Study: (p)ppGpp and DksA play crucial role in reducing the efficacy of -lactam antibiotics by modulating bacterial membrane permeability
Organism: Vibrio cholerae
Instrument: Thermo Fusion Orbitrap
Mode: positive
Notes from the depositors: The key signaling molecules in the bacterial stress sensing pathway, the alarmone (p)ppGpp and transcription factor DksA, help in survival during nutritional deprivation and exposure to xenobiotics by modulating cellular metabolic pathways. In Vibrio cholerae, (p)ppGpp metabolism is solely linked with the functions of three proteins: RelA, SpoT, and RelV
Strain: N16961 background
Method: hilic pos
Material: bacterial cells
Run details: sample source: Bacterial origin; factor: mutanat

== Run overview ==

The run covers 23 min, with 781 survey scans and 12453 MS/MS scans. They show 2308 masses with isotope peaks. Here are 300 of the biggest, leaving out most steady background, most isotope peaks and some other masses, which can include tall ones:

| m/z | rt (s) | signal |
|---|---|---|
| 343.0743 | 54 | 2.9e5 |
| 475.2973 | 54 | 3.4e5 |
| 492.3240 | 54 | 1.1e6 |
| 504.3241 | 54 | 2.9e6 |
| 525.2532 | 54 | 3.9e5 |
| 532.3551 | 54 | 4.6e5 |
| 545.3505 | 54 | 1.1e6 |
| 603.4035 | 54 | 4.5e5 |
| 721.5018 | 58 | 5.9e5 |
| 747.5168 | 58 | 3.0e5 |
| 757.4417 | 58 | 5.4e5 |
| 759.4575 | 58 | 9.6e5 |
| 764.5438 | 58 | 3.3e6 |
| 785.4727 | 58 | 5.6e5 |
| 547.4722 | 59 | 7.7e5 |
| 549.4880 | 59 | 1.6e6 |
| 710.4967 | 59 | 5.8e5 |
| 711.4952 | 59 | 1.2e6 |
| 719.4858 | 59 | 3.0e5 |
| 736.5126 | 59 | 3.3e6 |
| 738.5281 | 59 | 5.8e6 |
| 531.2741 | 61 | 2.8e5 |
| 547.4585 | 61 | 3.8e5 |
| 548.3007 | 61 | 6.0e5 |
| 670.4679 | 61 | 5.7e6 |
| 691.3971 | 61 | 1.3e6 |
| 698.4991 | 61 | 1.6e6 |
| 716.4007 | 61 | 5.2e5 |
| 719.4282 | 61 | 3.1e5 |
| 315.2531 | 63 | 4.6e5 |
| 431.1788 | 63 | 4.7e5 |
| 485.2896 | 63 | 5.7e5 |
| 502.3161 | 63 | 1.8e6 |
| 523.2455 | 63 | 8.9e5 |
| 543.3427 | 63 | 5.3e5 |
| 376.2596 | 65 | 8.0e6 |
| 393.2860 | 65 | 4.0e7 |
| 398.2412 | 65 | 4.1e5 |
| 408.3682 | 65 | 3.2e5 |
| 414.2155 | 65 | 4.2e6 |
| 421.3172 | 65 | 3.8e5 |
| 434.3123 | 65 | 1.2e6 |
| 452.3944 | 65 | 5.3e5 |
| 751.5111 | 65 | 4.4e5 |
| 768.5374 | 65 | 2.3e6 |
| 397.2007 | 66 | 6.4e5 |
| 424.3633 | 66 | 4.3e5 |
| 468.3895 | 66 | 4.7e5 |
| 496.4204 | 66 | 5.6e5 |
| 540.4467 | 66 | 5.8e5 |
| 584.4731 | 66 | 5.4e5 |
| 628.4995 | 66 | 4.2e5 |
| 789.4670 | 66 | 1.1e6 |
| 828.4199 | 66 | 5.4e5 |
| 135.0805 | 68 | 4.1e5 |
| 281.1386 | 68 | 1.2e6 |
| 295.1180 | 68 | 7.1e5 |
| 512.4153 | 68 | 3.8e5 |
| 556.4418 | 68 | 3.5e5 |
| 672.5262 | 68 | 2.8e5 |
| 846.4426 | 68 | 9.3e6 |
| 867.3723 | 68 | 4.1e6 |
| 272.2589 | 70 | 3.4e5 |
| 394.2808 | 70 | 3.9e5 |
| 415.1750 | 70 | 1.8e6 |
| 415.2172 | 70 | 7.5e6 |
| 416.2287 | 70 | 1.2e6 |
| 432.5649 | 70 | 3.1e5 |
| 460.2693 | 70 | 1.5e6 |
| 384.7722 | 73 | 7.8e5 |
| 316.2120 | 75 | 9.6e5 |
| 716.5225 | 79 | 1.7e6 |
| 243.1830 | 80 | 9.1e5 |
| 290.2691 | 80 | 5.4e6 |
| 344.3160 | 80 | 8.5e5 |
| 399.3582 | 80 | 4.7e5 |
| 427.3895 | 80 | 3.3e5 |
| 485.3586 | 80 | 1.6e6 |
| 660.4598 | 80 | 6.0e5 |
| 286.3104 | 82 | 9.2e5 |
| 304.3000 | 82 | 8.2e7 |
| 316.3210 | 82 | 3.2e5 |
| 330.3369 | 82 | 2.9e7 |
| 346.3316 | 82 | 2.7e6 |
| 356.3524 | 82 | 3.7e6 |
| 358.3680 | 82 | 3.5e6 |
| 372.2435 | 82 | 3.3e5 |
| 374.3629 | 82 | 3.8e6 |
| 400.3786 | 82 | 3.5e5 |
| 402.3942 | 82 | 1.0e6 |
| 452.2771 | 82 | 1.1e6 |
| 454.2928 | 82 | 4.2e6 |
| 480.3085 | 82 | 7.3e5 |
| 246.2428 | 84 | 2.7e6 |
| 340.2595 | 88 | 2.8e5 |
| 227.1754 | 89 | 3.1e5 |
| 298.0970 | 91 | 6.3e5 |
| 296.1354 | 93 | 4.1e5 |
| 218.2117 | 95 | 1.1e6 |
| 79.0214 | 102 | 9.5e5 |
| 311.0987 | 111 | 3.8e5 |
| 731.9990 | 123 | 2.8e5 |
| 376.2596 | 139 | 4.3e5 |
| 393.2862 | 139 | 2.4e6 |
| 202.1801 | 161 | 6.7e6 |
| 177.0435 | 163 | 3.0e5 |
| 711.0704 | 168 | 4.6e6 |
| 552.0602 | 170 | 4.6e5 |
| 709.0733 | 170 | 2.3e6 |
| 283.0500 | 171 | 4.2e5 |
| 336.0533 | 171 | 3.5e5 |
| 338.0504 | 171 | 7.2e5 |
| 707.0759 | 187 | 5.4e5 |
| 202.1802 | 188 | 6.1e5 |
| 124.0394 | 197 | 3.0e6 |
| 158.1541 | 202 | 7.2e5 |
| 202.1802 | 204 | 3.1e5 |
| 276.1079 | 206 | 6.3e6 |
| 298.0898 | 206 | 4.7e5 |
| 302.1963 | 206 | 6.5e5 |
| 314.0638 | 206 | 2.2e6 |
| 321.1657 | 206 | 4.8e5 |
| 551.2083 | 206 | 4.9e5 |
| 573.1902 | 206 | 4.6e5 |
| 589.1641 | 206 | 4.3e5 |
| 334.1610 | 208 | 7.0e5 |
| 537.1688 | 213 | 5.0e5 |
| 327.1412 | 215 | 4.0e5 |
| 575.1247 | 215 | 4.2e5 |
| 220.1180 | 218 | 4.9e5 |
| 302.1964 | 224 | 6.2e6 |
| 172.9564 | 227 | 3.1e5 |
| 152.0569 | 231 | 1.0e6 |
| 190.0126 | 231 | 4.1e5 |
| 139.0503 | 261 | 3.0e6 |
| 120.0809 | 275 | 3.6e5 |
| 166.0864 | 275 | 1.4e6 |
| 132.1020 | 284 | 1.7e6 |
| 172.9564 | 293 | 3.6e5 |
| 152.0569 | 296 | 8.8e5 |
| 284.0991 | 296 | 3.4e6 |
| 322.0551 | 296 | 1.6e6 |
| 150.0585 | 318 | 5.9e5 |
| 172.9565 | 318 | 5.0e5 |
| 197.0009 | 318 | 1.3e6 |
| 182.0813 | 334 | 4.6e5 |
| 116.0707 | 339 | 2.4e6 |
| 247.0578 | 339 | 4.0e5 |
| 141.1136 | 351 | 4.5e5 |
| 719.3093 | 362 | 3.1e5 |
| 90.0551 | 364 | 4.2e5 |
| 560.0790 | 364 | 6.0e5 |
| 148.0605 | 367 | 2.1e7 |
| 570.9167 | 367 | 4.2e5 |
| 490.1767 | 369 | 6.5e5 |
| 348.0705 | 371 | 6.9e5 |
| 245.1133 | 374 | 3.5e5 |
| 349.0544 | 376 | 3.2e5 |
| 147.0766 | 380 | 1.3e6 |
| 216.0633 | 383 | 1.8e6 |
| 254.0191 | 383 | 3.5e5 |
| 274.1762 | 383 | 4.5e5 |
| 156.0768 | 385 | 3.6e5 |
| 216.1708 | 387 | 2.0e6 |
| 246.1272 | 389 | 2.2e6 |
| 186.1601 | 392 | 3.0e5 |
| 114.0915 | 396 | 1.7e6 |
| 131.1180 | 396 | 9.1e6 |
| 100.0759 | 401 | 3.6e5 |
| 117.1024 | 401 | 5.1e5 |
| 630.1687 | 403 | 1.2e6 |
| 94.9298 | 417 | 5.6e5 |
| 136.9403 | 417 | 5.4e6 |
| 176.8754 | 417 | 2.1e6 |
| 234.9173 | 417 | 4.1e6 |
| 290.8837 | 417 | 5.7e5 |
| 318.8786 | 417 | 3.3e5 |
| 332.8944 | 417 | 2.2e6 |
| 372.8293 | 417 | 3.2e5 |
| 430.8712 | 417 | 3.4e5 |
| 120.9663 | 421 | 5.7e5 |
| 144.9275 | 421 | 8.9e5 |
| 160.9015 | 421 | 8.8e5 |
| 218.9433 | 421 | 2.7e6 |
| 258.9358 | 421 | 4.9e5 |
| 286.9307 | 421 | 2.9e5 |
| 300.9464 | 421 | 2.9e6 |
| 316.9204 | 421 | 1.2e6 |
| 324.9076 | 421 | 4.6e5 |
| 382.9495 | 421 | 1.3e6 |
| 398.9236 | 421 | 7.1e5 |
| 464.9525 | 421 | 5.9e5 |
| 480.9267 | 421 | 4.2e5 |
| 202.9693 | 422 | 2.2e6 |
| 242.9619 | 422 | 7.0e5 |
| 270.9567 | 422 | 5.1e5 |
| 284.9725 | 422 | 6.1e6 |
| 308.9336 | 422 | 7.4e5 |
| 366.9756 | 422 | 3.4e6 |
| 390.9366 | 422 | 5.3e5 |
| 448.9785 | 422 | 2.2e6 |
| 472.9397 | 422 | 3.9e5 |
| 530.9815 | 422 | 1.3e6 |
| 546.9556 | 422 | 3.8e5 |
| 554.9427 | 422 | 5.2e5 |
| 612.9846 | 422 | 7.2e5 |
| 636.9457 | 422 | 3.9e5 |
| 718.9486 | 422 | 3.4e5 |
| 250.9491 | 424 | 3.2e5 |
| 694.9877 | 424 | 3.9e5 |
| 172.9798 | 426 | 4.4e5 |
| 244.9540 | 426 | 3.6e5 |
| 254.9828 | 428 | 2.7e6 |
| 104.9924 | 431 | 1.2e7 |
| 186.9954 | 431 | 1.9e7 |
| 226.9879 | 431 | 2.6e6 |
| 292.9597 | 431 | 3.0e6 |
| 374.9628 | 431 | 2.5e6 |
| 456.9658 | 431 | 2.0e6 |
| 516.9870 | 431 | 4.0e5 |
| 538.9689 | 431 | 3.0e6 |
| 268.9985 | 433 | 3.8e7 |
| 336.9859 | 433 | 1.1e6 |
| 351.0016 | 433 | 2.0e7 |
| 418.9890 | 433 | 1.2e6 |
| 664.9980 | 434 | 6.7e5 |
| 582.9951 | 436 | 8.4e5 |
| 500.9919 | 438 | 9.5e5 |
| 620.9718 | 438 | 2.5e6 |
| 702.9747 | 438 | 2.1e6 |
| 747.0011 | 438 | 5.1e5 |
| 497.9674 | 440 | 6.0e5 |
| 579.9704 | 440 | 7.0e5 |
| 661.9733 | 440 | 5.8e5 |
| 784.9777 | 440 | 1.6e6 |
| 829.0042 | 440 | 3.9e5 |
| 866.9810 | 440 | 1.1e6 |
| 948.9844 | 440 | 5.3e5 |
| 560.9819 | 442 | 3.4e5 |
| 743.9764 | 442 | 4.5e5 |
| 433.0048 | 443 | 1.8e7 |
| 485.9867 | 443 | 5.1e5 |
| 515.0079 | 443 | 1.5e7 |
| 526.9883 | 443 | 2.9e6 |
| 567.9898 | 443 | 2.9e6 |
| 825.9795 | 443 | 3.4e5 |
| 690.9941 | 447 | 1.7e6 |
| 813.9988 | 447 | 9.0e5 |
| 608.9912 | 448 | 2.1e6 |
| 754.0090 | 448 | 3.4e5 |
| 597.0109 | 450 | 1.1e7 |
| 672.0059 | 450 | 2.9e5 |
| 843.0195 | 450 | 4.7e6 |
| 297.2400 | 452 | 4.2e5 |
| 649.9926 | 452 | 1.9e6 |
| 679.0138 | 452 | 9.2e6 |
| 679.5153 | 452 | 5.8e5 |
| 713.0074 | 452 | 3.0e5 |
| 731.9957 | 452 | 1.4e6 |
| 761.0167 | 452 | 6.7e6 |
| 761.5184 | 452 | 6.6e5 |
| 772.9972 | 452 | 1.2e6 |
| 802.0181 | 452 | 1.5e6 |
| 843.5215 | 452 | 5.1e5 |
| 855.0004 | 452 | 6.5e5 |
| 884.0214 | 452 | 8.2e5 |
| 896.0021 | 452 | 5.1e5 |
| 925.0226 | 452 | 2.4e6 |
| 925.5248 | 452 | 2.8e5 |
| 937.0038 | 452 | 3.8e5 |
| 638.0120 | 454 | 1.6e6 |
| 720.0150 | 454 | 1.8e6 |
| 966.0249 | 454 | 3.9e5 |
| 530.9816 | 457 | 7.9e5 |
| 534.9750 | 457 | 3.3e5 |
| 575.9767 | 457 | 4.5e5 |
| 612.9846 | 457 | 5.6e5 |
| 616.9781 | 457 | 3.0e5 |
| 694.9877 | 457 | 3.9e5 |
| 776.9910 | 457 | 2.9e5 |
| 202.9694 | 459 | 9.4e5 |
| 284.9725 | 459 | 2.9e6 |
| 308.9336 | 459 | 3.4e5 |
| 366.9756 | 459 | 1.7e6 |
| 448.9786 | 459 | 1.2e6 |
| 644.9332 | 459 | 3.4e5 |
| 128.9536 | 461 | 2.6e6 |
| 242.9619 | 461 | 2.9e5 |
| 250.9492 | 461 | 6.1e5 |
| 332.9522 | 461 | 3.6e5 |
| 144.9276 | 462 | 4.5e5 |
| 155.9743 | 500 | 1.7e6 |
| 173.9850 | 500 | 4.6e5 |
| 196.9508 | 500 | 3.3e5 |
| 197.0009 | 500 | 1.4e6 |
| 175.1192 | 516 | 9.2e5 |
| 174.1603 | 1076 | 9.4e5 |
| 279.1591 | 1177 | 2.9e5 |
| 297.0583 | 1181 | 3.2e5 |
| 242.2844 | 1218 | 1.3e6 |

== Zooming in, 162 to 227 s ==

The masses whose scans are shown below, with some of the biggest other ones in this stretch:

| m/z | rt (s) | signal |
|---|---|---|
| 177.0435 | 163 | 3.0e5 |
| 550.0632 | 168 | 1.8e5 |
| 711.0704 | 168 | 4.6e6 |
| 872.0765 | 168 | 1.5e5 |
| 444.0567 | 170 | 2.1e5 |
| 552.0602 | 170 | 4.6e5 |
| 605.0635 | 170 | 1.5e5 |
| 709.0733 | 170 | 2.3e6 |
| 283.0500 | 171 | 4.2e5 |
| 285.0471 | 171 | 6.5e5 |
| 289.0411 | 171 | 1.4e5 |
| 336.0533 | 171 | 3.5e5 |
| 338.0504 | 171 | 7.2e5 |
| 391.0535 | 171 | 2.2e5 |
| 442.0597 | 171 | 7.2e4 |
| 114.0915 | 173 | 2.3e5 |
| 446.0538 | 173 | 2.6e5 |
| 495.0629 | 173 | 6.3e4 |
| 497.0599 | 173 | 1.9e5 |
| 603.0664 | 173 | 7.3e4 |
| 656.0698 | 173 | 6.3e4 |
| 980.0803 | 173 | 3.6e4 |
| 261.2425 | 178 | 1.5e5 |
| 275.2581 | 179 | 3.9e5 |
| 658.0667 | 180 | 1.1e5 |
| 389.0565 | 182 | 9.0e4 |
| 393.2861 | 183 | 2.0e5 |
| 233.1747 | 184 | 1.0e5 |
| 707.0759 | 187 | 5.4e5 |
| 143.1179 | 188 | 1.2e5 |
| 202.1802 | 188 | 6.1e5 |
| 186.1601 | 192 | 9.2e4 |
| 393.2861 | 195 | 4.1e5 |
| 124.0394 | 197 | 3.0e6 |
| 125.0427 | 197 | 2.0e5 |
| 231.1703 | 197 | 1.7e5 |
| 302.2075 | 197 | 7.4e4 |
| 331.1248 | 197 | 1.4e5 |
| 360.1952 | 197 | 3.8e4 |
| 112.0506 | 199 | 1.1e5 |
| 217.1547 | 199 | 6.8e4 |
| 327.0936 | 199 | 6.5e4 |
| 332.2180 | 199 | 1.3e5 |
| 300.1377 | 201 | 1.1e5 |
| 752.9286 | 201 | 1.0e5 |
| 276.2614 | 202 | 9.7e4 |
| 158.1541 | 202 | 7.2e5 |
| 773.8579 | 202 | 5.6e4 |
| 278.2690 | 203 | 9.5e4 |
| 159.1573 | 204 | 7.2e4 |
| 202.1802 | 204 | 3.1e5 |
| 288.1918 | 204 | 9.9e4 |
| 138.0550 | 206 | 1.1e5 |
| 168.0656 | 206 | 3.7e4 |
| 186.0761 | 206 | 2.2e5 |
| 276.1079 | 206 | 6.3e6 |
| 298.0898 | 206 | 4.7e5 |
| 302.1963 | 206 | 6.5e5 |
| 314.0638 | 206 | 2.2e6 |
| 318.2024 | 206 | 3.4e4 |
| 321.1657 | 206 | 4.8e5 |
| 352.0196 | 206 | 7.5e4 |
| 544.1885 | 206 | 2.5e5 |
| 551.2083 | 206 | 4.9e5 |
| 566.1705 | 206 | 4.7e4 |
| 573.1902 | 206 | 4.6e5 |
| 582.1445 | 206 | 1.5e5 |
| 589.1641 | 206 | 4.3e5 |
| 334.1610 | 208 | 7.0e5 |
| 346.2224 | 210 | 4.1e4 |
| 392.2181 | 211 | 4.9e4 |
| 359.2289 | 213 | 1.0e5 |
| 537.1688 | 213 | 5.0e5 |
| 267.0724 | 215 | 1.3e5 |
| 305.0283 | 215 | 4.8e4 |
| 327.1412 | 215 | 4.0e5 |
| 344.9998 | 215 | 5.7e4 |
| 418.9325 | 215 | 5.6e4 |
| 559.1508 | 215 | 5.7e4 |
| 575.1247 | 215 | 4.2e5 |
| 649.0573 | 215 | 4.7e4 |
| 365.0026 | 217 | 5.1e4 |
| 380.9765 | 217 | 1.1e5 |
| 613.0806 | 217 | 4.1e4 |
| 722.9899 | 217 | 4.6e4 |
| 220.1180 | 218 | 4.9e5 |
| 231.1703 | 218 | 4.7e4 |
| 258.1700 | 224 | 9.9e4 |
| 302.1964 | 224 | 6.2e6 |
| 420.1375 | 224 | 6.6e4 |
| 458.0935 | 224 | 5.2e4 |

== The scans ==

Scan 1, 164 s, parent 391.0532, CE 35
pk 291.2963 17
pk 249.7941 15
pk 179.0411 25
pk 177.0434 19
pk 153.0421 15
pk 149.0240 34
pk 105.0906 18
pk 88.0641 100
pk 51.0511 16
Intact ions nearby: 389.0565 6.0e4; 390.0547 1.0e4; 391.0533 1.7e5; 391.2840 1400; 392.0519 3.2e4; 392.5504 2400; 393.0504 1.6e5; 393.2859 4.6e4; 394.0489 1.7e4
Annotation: Tentative formulas, best first: C16H15N4O4S2+ 0.39. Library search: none.

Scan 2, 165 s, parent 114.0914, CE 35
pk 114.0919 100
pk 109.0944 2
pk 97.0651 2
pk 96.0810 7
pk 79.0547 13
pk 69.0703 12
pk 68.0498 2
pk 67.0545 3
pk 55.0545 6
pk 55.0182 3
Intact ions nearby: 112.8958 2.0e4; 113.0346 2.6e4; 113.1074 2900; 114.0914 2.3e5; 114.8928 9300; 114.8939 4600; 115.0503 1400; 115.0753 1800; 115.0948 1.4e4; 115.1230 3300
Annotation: Composition C6H12NO+; not identified further.
Peaks: m/z 55.0182 C3H3O+; m/z 55.0545 C4H7+; m/z 67.0545 C5H7+; m/z 68.0498 C4H6N+; m/z 69.0703 C5H9+; m/z 79.0547 C6H7+; m/z 96.0810 C6H10N+; m/z 97.0651 C6H9O+; m/z 114.0919 precursor

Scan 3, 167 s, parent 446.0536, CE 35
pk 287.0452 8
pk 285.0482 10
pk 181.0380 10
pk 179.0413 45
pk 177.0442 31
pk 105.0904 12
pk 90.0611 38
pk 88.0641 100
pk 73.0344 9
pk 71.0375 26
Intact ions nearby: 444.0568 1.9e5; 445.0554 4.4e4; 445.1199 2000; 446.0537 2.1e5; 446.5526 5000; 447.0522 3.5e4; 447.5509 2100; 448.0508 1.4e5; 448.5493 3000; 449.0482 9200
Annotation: Formula: undetermined. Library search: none.

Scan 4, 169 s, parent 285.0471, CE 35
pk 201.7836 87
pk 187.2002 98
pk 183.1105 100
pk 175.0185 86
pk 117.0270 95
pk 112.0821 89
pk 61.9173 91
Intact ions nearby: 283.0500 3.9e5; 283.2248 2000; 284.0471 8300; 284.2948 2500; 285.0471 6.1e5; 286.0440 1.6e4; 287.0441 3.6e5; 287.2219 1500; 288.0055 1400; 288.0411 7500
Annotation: Best ion formula, uncertain: C10H13N4O2S2+. This scan alone may not settle the call. Much of the strong signal is not assigned to this ion.

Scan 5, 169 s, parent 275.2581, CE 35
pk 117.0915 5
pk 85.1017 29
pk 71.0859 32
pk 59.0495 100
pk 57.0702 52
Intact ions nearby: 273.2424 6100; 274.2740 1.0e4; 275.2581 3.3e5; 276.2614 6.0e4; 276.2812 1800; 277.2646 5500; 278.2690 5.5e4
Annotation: Ion C16H35O3+, likely [M+H]+ of C16H34O3; structure open.
Peaks: m/z 57.0702 C4H9+; m/z 59.0495 C3H7O+; m/z 71.0859 C5H11+; m/z 85.1017 C6H13+; m/z 117.0915 C6H13O2+
Chance of each structure for C16H34O3 [M+H]+: 0.11 1-(1-decoxypropan-2-yloxy)propan-2-ol, CCCCCCCCCCOCC(C)OCC(C)O; 0.08 CC(C)CCCC(C)CCOCC(C)OCC(C)O (in silico); 0.81 not listed

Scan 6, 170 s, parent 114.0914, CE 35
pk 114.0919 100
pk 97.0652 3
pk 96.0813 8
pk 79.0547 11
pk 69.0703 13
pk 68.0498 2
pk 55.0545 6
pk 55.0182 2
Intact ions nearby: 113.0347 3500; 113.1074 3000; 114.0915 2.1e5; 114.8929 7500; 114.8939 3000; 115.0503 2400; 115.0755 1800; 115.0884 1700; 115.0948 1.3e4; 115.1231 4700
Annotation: Composition C6H12NO+; not identified further.
Peaks: m/z 55.0182 C3H3O+; m/z 55.0545 C4H7+; m/z 68.0498 C4H6N+; m/z 69.0703 C5H9+; m/z 79.0547 C6H7+; m/z 96.0813 C6H10N+; m/z 97.0652 C6H9O+; m/z 114.0919 precursor

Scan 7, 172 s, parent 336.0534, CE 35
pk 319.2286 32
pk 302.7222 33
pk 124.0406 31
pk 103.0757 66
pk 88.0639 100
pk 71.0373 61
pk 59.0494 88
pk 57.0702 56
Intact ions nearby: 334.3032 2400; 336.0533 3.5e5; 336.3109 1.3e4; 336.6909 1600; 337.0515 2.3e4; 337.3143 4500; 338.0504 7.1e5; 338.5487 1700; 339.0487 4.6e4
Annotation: The ion is best explained as C18H11ClN3O2+.
Peaks: m/z 124.0406 C6H6NO2+

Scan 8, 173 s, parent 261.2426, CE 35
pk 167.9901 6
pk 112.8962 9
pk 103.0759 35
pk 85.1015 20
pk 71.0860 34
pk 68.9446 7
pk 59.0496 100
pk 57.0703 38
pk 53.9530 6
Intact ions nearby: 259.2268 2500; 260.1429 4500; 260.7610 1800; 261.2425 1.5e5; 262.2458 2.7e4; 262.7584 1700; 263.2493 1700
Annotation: Ion C15H33O3+, likely [M+H]+ of C15H32O3; structure open. Class: Organooxygen compounds.
Peaks: m/z 57.0703 C4H9+; m/z 59.0496 C3H7O+; m/z 71.0860 C5H11+; m/z 85.1015 C6H13+; m/z 103.0759 C5H11O2+
Chance of each structure for C15H32O3 [M+H]+: 0.45 1-[2-(2-methoxyethoxy)ethoxy]decane, CCCCCCCCCCOCCOCCOC; 0.55 not listed

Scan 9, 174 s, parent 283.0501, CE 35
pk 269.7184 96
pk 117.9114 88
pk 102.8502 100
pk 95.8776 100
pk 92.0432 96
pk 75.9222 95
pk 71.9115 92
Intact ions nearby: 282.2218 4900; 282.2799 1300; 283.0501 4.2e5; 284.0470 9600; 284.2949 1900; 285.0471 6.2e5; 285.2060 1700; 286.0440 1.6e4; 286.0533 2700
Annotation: Likely inorganic or metal-containing ion.

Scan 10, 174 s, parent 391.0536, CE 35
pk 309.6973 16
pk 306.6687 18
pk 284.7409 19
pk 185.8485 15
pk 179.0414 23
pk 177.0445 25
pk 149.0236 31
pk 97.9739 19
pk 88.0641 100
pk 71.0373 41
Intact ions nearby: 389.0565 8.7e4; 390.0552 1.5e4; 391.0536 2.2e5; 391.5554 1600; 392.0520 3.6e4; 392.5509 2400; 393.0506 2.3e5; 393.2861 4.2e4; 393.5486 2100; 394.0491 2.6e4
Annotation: Tentative formulas, best first: C16H15N4O4S2+ 0.48. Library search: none.

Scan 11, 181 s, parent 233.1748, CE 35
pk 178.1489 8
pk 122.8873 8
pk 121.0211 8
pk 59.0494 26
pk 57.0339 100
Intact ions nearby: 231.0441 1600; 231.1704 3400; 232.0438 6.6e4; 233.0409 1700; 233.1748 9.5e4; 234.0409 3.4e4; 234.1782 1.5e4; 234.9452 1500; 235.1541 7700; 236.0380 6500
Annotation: Best ion formula, uncertain: C12H25O4+.
Peaks: m/z 57.0339 C3H5O+; m/z 59.0494 C3H7O+
Chance of each structure for C12H26O5 [M+H-H2O]+: 0.15 Tetrapropylene glycol, CC(O)COC(C)COC(C)COC(C)CO; 0.85 not listed

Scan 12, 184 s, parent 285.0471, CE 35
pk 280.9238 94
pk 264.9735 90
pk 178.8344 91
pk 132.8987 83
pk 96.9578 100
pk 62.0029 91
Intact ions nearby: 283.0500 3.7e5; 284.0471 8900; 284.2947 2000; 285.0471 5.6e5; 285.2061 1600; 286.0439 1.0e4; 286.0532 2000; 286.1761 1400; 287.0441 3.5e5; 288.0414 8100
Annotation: Likely inorganic or metal-containing ion.

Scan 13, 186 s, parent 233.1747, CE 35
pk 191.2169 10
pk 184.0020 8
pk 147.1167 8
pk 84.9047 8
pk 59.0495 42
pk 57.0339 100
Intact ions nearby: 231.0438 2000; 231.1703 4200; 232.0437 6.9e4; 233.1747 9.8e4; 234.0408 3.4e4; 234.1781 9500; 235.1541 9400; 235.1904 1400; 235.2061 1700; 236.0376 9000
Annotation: Best ion formula, uncertain: C12H25O4+.
Peaks: m/z 57.0339 C3H5O+; m/z 59.0495 C3H7O+; m/z 147.1167 C11H15+
Chance of each structure: 0.05 3-[3-(3-prop-2-enoxypropoxy)propoxy]propan-1-ol, C=CCOCCCOCCCOCCCO as [M+H]+; 0.05 Tetrapropylene glycol, CC(O)COC(C)COC(C)COC(C)CO as [M+H-H2O]+; 0.03 CC=COC(C)COCC(C)OCC(C)O as [M+H]+ (in silico); 0.87 not listed

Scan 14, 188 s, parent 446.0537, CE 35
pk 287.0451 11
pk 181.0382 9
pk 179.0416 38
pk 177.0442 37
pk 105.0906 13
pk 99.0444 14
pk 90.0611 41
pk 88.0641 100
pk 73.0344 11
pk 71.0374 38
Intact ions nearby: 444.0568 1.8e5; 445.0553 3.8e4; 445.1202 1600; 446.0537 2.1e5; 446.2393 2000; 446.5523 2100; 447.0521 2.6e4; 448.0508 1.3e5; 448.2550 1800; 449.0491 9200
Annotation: Formula: undetermined. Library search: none.

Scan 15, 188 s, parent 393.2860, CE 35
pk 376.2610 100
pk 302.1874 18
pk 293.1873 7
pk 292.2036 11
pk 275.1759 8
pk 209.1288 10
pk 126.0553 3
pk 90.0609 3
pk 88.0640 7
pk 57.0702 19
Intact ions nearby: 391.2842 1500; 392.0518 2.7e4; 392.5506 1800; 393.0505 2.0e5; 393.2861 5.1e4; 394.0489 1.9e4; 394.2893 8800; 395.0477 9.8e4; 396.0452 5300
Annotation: Tentatively CC(C)(C)C(=O)Nc1cc(NC(=O)C(C)(C)C)cc(NC(=O)C(C)(C)C)c1 or a related isomer (C21H33N3O3, [M+NH4]+). Class: Benzene and substituted derivatives. The spectrum may be mixed.
Peaks: m/z 57.0702 C4H9+; m/z 209.1288 C11H17N2O2+; m/z 275.1759 C16H23N2O2+; m/z 292.2036 C16H26N3O2+; m/z 293.1873 C16H25N2O3+; m/z 376.2610 C21H34N3O3+
Chance of each structure for C21H33N3O3 [M+NH4]+: 0.35 CC(C)(C)C(=O)Nc1cc(NC(=O)C(C)(C)C)cc(NC(=O)C(C)(C)C)c1; 0.65 not listed

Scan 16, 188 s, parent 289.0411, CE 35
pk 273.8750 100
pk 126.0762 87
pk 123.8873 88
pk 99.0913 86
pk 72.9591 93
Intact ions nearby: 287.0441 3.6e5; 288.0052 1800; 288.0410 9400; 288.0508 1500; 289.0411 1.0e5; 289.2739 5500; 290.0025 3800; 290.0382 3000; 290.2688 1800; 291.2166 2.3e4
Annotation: Likely inorganic or metal-containing ion.

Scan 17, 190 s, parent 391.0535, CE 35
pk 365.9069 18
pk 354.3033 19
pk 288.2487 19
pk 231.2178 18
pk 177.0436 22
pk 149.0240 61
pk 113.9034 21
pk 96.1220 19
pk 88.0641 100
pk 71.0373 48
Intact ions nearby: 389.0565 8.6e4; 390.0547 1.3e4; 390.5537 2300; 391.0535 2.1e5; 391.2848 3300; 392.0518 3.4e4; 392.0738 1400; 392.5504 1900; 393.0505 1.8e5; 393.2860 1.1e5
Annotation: Tentative formulas, best first: C13H16N2O10P+ 0.35. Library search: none.

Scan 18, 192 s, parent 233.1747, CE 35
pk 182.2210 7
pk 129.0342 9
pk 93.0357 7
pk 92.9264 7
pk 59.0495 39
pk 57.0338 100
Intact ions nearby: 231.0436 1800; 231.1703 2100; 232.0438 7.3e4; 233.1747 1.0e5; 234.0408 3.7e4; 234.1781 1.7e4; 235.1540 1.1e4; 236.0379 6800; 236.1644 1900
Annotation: Best ion formula, uncertain: C12H25O4+.
Peaks: m/z 57.0338 C3H5O+; m/z 59.0495 C3H7O+
Chance of each structure: 0.11 Tetrapropylene glycol, CC(O)COC(C)COC(C)COC(C)CO as [M+H-H2O]+; 0.05 3-[3-(3-prop-2-enoxypropoxy)propoxy]propan-1-ol, C=CCOCCCOCCCOCCCO as [M+H]+; 0.84 not listed

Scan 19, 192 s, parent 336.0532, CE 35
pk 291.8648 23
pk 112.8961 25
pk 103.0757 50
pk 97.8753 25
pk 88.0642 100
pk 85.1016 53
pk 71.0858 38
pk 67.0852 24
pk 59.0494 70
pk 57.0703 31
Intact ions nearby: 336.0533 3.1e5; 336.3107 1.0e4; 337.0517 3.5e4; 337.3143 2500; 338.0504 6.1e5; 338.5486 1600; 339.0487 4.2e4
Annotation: Formula: undetermined. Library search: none.

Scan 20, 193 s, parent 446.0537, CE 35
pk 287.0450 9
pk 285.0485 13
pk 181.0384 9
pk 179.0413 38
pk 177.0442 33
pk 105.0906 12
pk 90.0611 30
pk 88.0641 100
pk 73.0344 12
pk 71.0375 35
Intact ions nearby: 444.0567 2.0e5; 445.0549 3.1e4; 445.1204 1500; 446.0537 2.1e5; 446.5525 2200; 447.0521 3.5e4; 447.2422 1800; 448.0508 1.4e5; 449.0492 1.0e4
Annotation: Formula: undetermined. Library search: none.

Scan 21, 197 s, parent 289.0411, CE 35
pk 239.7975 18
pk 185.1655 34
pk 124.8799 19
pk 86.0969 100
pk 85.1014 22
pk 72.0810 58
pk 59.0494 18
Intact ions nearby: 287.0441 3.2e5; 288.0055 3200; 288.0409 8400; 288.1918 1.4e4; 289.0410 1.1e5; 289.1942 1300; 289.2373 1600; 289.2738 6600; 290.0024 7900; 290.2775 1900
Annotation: Formula: undetermined. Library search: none.

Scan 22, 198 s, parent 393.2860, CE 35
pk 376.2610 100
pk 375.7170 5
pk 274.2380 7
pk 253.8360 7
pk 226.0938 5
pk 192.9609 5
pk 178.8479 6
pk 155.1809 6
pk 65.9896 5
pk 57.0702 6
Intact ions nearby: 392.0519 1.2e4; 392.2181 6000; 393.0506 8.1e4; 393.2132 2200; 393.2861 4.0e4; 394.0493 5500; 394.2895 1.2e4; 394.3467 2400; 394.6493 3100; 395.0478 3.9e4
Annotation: Best ion formula, uncertain: C21H37N4O3+. The spectrum may be mixed.
Peaks: m/z 57.0702 C4H9+; m/z 155.1809 C11H23+; m/z 274.2380 C15H32NO3+; m/z 376.2610 C21H34N3O3+

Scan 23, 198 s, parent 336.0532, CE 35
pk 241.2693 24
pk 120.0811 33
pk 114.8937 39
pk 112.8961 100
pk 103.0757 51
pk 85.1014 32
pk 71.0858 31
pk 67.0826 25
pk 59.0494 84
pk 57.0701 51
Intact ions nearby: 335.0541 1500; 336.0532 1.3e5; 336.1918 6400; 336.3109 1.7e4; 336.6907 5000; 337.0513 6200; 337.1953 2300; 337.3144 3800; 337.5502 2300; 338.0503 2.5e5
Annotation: Formula: undetermined. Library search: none.

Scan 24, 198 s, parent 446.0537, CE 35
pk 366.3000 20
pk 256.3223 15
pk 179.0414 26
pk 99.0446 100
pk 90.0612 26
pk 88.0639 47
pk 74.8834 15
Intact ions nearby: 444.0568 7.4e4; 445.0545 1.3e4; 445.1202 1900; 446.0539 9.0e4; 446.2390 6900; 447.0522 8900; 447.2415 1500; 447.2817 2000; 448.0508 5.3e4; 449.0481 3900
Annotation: Tentative formulas, best first: C20H21BrN3O2S+ 0.12. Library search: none.

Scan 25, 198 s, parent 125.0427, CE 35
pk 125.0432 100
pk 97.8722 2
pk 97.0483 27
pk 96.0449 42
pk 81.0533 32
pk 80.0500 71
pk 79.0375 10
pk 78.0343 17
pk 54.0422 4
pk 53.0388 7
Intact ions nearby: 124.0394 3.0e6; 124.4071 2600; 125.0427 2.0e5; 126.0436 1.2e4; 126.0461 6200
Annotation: [M+H]+ of C6H5NO2, probably nicotinic acid, O=C(O)c1cccnc1. Class: Pyridines and derivatives. What was isolated is the M+1 isotope of that ion.

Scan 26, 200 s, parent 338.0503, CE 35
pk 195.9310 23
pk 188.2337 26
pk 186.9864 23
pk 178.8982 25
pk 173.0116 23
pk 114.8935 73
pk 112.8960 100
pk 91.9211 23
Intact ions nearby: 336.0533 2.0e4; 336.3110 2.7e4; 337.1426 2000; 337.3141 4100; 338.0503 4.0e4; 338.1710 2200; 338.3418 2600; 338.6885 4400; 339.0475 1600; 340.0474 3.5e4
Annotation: Likely inorganic or metal-containing ion.

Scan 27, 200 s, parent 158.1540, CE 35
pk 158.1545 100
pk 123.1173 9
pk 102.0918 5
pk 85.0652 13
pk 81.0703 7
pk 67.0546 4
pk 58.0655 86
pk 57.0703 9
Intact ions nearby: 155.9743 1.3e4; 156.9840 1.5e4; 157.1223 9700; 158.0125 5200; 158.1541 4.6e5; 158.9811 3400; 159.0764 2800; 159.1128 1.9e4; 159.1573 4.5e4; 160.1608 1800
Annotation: [M+H]+ of C9H19NO, probably 2,2,6,6-Tetramethyl-4-piperidinol, CC1(C)CC(O)CC(C)(C)N1.
Peaks: m/z 57.0703 C4H9+; m/z 58.0655 C3H8N+; m/z 67.0546 C5H7+; m/z 81.0703 C6H9+; m/z 85.0652 C5H9O+; m/z 102.0918 C5H12NO+; m/z 123.1173 C9H15+; m/z 158.1545 precursor
Chance of each structure for C9H19NO [M+H]+: 0.76 2,2,6,6-Tetramethyl-4-piperidinol, CC1(C)CC(O)CC(C)(C)N1; 0.24 not listed

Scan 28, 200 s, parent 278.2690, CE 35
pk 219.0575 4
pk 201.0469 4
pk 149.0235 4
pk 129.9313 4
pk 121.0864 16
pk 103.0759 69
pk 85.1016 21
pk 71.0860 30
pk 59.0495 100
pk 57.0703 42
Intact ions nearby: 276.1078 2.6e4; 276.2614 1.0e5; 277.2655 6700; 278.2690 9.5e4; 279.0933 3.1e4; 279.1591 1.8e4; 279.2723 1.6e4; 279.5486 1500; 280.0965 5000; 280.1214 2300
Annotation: Tentatively 1-[2-(2-methoxyethoxy)ethoxy]decane, CCCCCCCCCCOCCOCCOC or a related isomer (C15H32O3, [M+NH4]+). Class: Organooxygen compounds.
Peaks: m/z 57.0703 C4H9+; m/z 59.0495 C3H7O+; m/z 71.0860 C5H11+; m/z 85.1016 C6H13+; m/z 103.0759 C5H11O2+; m/z 121.0864 C5H13O3+

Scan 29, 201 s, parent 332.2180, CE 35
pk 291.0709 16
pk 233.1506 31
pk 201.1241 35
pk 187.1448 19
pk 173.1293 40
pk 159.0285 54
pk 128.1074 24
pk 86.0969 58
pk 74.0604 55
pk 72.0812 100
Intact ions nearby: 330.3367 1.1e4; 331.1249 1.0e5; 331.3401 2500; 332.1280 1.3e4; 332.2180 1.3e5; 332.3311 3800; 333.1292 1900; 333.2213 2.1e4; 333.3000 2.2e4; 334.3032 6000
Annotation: Ion C15H30N3O5+, likely [M+H]+ of C15H29N3O5; structure open.
Peaks: m/z 72.0812 C4H10N+; m/z 74.0604 C3H8NO+; m/z 86.0969 C5H12N+; m/z 128.1074 C7H14NO+; m/z 159.0285 C4H5N3O4+•; m/z 173.1293 C8H17N2O2+; m/z 187.1448 C9H19N2O2+; m/z 201.1241 C9H17N2O3+; m/z 233.1506 C10H21N2O4+
Chance of each structure for C15H29N3O5 [M+H]+: 0.06 Val-Thr-Ile, CCC(C)C(NC(=O)C(NC(=O)C(N)C(C)C)C(C)O)C(=O)O; 0.05 Val-Thr-Leu, CC(C)CC(NC(=O)C(NC(=O)C(N)C(C)C)C(C)O)C(=O)O; 0.89 not listed

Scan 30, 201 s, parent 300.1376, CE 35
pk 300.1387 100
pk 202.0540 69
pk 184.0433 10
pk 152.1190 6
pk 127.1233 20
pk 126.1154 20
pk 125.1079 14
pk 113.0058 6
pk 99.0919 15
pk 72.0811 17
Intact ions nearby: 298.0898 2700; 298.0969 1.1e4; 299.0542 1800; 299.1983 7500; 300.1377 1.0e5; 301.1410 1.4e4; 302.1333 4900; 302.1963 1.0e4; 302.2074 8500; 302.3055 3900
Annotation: Ion C13H22N3O3S+; neutral C13H21N3O3S, RDBE 5; structure open.
Peaks: m/z 72.0811 C4H10N+; m/z 99.0919 C5H11N2+; m/z 113.0058 C5H5OS+; m/z 125.1079 C7H13N2+; m/z 127.1233 C7H15N2+; m/z 152.1190 C8H14N3+; m/z 184.0433 C8H10NO2S+; m/z 202.0540 C8H12NO3S+; m/z 300.1387 precursor

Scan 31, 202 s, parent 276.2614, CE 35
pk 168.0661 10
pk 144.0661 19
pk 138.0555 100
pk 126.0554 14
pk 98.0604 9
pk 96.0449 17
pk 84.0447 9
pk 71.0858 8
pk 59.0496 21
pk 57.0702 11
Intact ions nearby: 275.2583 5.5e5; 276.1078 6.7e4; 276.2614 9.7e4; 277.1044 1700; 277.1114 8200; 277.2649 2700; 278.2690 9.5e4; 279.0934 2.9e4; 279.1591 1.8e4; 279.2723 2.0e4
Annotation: Composition C16H35O3+; not identified further. What was isolated is the M+1 isotope of that ion.

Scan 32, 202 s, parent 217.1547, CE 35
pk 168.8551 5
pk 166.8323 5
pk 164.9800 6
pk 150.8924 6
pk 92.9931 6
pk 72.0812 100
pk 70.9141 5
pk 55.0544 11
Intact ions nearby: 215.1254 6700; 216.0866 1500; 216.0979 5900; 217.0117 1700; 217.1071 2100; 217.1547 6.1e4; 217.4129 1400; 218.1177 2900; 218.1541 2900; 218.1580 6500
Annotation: Tentatively Valylvaline, CC(C)C(N)C(=O)NC(C(=O)O)C(C)C or a related isomer (C10H20N2O3, [M+H]+). Class: Carboxylic acids and derivatives.
Peaks: m/z 55.0544 C4H7+; m/z 72.0812 C4H10N+

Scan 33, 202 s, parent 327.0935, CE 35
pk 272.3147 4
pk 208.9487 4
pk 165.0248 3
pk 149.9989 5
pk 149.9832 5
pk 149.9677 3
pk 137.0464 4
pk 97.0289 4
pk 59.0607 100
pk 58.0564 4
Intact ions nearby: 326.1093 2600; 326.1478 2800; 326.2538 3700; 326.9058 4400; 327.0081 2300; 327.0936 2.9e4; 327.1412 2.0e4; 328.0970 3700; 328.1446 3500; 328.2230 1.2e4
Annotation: Tentative formulas, best first: C12H15N4O7+ 0.74. If right, neutral C12H14N4O7, [M+H]+. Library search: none.

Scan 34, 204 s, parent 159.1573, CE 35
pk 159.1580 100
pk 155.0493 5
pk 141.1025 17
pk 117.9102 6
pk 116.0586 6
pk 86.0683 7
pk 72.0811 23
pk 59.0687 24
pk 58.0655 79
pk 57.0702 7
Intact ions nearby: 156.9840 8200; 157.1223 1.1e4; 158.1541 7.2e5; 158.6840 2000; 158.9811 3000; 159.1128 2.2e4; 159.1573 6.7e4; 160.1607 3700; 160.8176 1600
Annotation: [M+H]+ of C9H19NO, probably 2,2,6,6-Tetramethyl-4-piperidinol, CC1(C)CC(O)CC(C)(C)N1. What was isolated is the M+1 isotope of that ion.

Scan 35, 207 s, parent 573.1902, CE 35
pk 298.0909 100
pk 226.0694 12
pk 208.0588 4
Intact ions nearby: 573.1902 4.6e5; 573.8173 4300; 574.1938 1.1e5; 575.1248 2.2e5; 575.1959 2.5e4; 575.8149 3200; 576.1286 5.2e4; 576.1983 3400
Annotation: Composition C22H34N2NaO14+; not identified further. Another ion of the same compound would help confirm this.
Peaks: m/z 226.0694 C8H13NNaO5+; m/z 298.0909 C11H17NNaO7+

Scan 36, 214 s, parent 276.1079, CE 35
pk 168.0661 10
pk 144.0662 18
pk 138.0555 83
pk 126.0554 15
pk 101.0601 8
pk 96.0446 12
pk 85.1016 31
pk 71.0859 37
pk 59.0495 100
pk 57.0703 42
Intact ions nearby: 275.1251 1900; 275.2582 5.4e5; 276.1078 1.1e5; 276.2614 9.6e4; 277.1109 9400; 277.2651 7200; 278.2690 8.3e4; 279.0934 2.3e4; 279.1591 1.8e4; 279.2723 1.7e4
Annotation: Composition C11H18NO7+; not identified further. Class: Organooxygen compounds.
Peaks: m/z 57.0703 C4H9+; m/z 59.0495 C3H7O+; m/z 71.0859 C5H11+; m/z 85.1016 C6H13+; m/z 96.0446 C5H6NO+; m/z 101.0601 C5H9O2+; m/z 126.0554 C6H8NO2+; m/z 138.0555 C7H8NO2+; m/z 144.0662 C6H10NO3+; m/z 168.0661 C8H10NO3+

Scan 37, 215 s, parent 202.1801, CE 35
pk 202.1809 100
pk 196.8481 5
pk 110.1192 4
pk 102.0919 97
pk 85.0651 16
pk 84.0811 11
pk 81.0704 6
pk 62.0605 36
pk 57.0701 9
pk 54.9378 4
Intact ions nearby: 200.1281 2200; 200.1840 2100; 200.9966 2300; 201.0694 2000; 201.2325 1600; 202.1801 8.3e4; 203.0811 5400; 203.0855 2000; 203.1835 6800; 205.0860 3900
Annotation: 4-Hydroxy-1-(2-hydroxyethyl)-2,2,6,6-tetramethylpiperidine, C11H23NO2, [M+H]+, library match (level 2). SMILES CC1(C)CC(O)CC(C)(C)N1CCO Stereochemistry is not determined.
Peaks: m/z 57.0701 C4H9+; m/z 62.0605 C2H8NO+; m/z 81.0704 C6H9+; m/z 84.0811 C5H10N+ tetrahydropyridinium (piperidine type); m/z 85.0651 C5H9O+; m/z 102.0919 C5H12NO+; m/z 202.1809 precursor

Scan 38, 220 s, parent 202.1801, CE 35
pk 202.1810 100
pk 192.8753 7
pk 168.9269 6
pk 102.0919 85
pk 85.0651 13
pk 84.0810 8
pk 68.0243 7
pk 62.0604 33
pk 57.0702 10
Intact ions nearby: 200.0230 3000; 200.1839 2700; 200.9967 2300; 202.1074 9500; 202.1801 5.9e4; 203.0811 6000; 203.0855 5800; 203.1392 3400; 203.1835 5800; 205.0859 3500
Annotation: Level 2: 4-Hydroxy-1-(2-hydroxyethyl)-2,2,6,6-tetramethylpiperidine | C11H23NO2 | [M+H]+ | CC1(C)CC(O)CC(C)(C)N1CCO.
Peaks: m/z 57.0702 C4H9+; m/z 62.0604 C2H8NO+; m/z 84.0810 C5H10N+ tetrahydropyridinium (piperidine type); m/z 85.0651 C5H9O+; m/z 102.0919 C5H12NO+; m/z 202.1810 precursor

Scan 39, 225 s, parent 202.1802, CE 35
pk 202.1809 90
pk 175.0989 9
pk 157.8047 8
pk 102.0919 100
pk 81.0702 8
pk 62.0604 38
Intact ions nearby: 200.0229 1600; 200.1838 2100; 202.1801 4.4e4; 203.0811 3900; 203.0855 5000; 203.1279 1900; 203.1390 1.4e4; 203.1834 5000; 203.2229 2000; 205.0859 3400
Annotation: Composition C11H24NO2+; not identified further.
Peaks: m/z 62.0604 C2H8NO+; m/z 81.0702 C6H9+; m/z 102.0919 C5H12NO+; m/z 202.1809 precursor
Chance of each structure for C11H23NO2 [M+H]+: 0.20 4-Hydroxy-1-(2-hydroxyethyl)-2,2,6,6-tetramethylpiperidine, CC1(C)CC(O)CC(C)(C)N1CCO; 0.80 not listed

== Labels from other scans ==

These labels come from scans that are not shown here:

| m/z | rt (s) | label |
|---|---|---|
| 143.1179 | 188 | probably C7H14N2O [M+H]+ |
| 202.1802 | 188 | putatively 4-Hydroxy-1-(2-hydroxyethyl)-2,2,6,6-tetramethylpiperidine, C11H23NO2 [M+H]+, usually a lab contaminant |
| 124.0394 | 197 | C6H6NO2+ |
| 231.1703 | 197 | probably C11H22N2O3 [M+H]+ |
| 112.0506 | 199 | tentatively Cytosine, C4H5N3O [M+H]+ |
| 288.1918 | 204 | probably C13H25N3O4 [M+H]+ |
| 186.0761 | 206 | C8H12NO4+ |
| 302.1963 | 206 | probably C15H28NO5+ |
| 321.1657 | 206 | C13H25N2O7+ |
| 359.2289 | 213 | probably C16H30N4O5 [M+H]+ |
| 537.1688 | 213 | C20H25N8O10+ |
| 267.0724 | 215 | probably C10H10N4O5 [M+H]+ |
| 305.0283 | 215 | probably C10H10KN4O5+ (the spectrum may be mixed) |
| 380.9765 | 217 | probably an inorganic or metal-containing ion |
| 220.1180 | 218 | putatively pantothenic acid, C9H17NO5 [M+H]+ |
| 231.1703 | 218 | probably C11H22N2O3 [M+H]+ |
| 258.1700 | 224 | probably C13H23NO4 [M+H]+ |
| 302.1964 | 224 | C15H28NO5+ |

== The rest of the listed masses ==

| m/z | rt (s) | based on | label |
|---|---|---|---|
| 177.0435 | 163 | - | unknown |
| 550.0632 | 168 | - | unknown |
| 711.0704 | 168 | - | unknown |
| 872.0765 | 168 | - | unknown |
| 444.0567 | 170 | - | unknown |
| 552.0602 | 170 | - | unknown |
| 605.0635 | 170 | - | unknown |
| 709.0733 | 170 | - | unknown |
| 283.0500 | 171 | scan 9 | probably an inorganic or metal-containing ion |
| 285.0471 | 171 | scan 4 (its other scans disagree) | tentatively C10H13N4O2S2+ (the spectrum may be mixed) |
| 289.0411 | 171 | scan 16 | probably an inorganic or metal-containing ion |
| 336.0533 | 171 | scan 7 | C18H11ClN3O2+ |
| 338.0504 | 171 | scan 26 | probably an inorganic or metal-containing ion |
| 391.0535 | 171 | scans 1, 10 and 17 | unknown |
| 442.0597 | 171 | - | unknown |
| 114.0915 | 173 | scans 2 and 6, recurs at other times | C6H12NO+ (perhaps background, or a peak's tail) |
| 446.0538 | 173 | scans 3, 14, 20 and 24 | unknown |
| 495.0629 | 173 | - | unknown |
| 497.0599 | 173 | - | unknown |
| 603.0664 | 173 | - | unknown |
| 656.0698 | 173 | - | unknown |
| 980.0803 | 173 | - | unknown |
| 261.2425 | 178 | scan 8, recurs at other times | probably C15H32O3 [M+H]+ (perhaps background, or a peak's tail) |
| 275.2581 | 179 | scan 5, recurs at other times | probably C16H34O3 [M+H]+ (perhaps background, or a peak's tail) |
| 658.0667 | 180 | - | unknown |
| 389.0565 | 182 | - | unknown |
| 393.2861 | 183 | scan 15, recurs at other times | tentatively CC(C)(C)C(=O)Nc1cc(NC(=O)C(C)(C)C)cc(NC(=O)C(C)(C)C)c1 or an isomer, C21H33N3O3 [M+NH4]+ (the spectrum may be mixed), usually a lab contaminant (perhaps background, or a peak's tail) |
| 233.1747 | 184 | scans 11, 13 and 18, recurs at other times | tentatively C12H25O4+ (perhaps background, or a peak's tail) |
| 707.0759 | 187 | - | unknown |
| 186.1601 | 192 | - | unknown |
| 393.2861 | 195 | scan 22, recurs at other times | tentatively C21H37N4O3+ (the spectrum may be mixed) (perhaps background, or a peak's tail) |
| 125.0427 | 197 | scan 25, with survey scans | probably an isotope peak of 124.0394 |
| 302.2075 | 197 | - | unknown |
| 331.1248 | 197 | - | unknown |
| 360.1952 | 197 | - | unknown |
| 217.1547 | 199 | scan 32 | tentatively Valylvaline or an isomer, C10H20N2O3 [M+H]+ |
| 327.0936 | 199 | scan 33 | unknown |
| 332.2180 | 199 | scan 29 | probably C15H29N3O5 [M+H]+ |
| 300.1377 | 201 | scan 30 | C13H22N3O3S+ |
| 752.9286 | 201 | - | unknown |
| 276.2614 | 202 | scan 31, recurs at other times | perhaps an isotope peak of C16H35O3+ (perhaps background, or a peak's tail) |
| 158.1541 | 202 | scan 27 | likely 2,2,6,6-Tetramethyl-4-piperidinol, C9H19NO [M+H]+, usually a lab contaminant |
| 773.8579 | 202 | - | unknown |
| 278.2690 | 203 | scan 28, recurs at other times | tentatively 1-[2-(2-methoxyethoxy)ethoxy]decane or an isomer, C15H32O3 [M+NH4]+, usually a lab contaminant (perhaps background, or a peak's tail) |
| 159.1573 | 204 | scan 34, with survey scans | probably an isotope peak of 158.1541 |
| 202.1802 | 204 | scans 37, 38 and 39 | putatively 4-Hydroxy-1-(2-hydroxyethyl)-2,2,6,6-tetramethylpiperidine, C11H23NO2 [M+H]+, usually a lab contaminant |
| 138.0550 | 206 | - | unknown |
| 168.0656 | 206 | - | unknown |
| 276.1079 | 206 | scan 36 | C11H18NO7+, which with 298.0898, 314.0638, 551.2083, 573.1902 and 589.1641 fits [M+H]+ of C11H17NO7 |
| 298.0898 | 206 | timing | probably [M+Na]+ of the molecule that gives 276.1079 (C11H17NO7) |
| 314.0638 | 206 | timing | probably [M+K]+ of the molecule that gives 276.1079 (C11H17NO7) |
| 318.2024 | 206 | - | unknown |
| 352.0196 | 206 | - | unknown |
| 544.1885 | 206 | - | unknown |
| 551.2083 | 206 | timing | probably [2M+H]+ of the molecule that gives 276.1079 (C11H17NO7) |
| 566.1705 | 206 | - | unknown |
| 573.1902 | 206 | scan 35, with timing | probably [2M+Na]+ of the molecule that gives 276.1079 (C11H17NO7) |
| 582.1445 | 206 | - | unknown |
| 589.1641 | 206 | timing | probably [2M+K]+ of the molecule that gives 276.1079 (C11H17NO7) |
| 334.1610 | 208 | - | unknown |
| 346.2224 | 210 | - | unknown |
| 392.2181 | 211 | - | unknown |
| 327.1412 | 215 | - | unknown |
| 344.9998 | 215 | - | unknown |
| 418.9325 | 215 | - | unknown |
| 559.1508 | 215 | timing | probably [M+Na]+ of the molecule that gives 537.1688 (C20H24N8O10) |
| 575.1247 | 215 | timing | probably [M+K]+ of the molecule that gives 537.1688 (C20H24N8O10) |
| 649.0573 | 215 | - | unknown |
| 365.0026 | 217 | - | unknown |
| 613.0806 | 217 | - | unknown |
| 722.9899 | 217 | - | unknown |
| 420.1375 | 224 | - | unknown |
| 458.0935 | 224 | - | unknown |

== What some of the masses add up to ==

- At 206 s, 6 masses probably come from one molecule, C11H17NO7: 276.1079 [M+H]+, 298.0898 [M+Na]+, 314.0638 [M+K]+, 551.2083 [2M+H]+, 573.1902 [2M+Na]+ and 589.1641 [2M+K]+.
- At 213 s, 3 masses probably come from one molecule, C20H24N8O10: 537.1688 [M+H]+, 559.1508 [M+Na]+ and 575.1247 [M+K]+.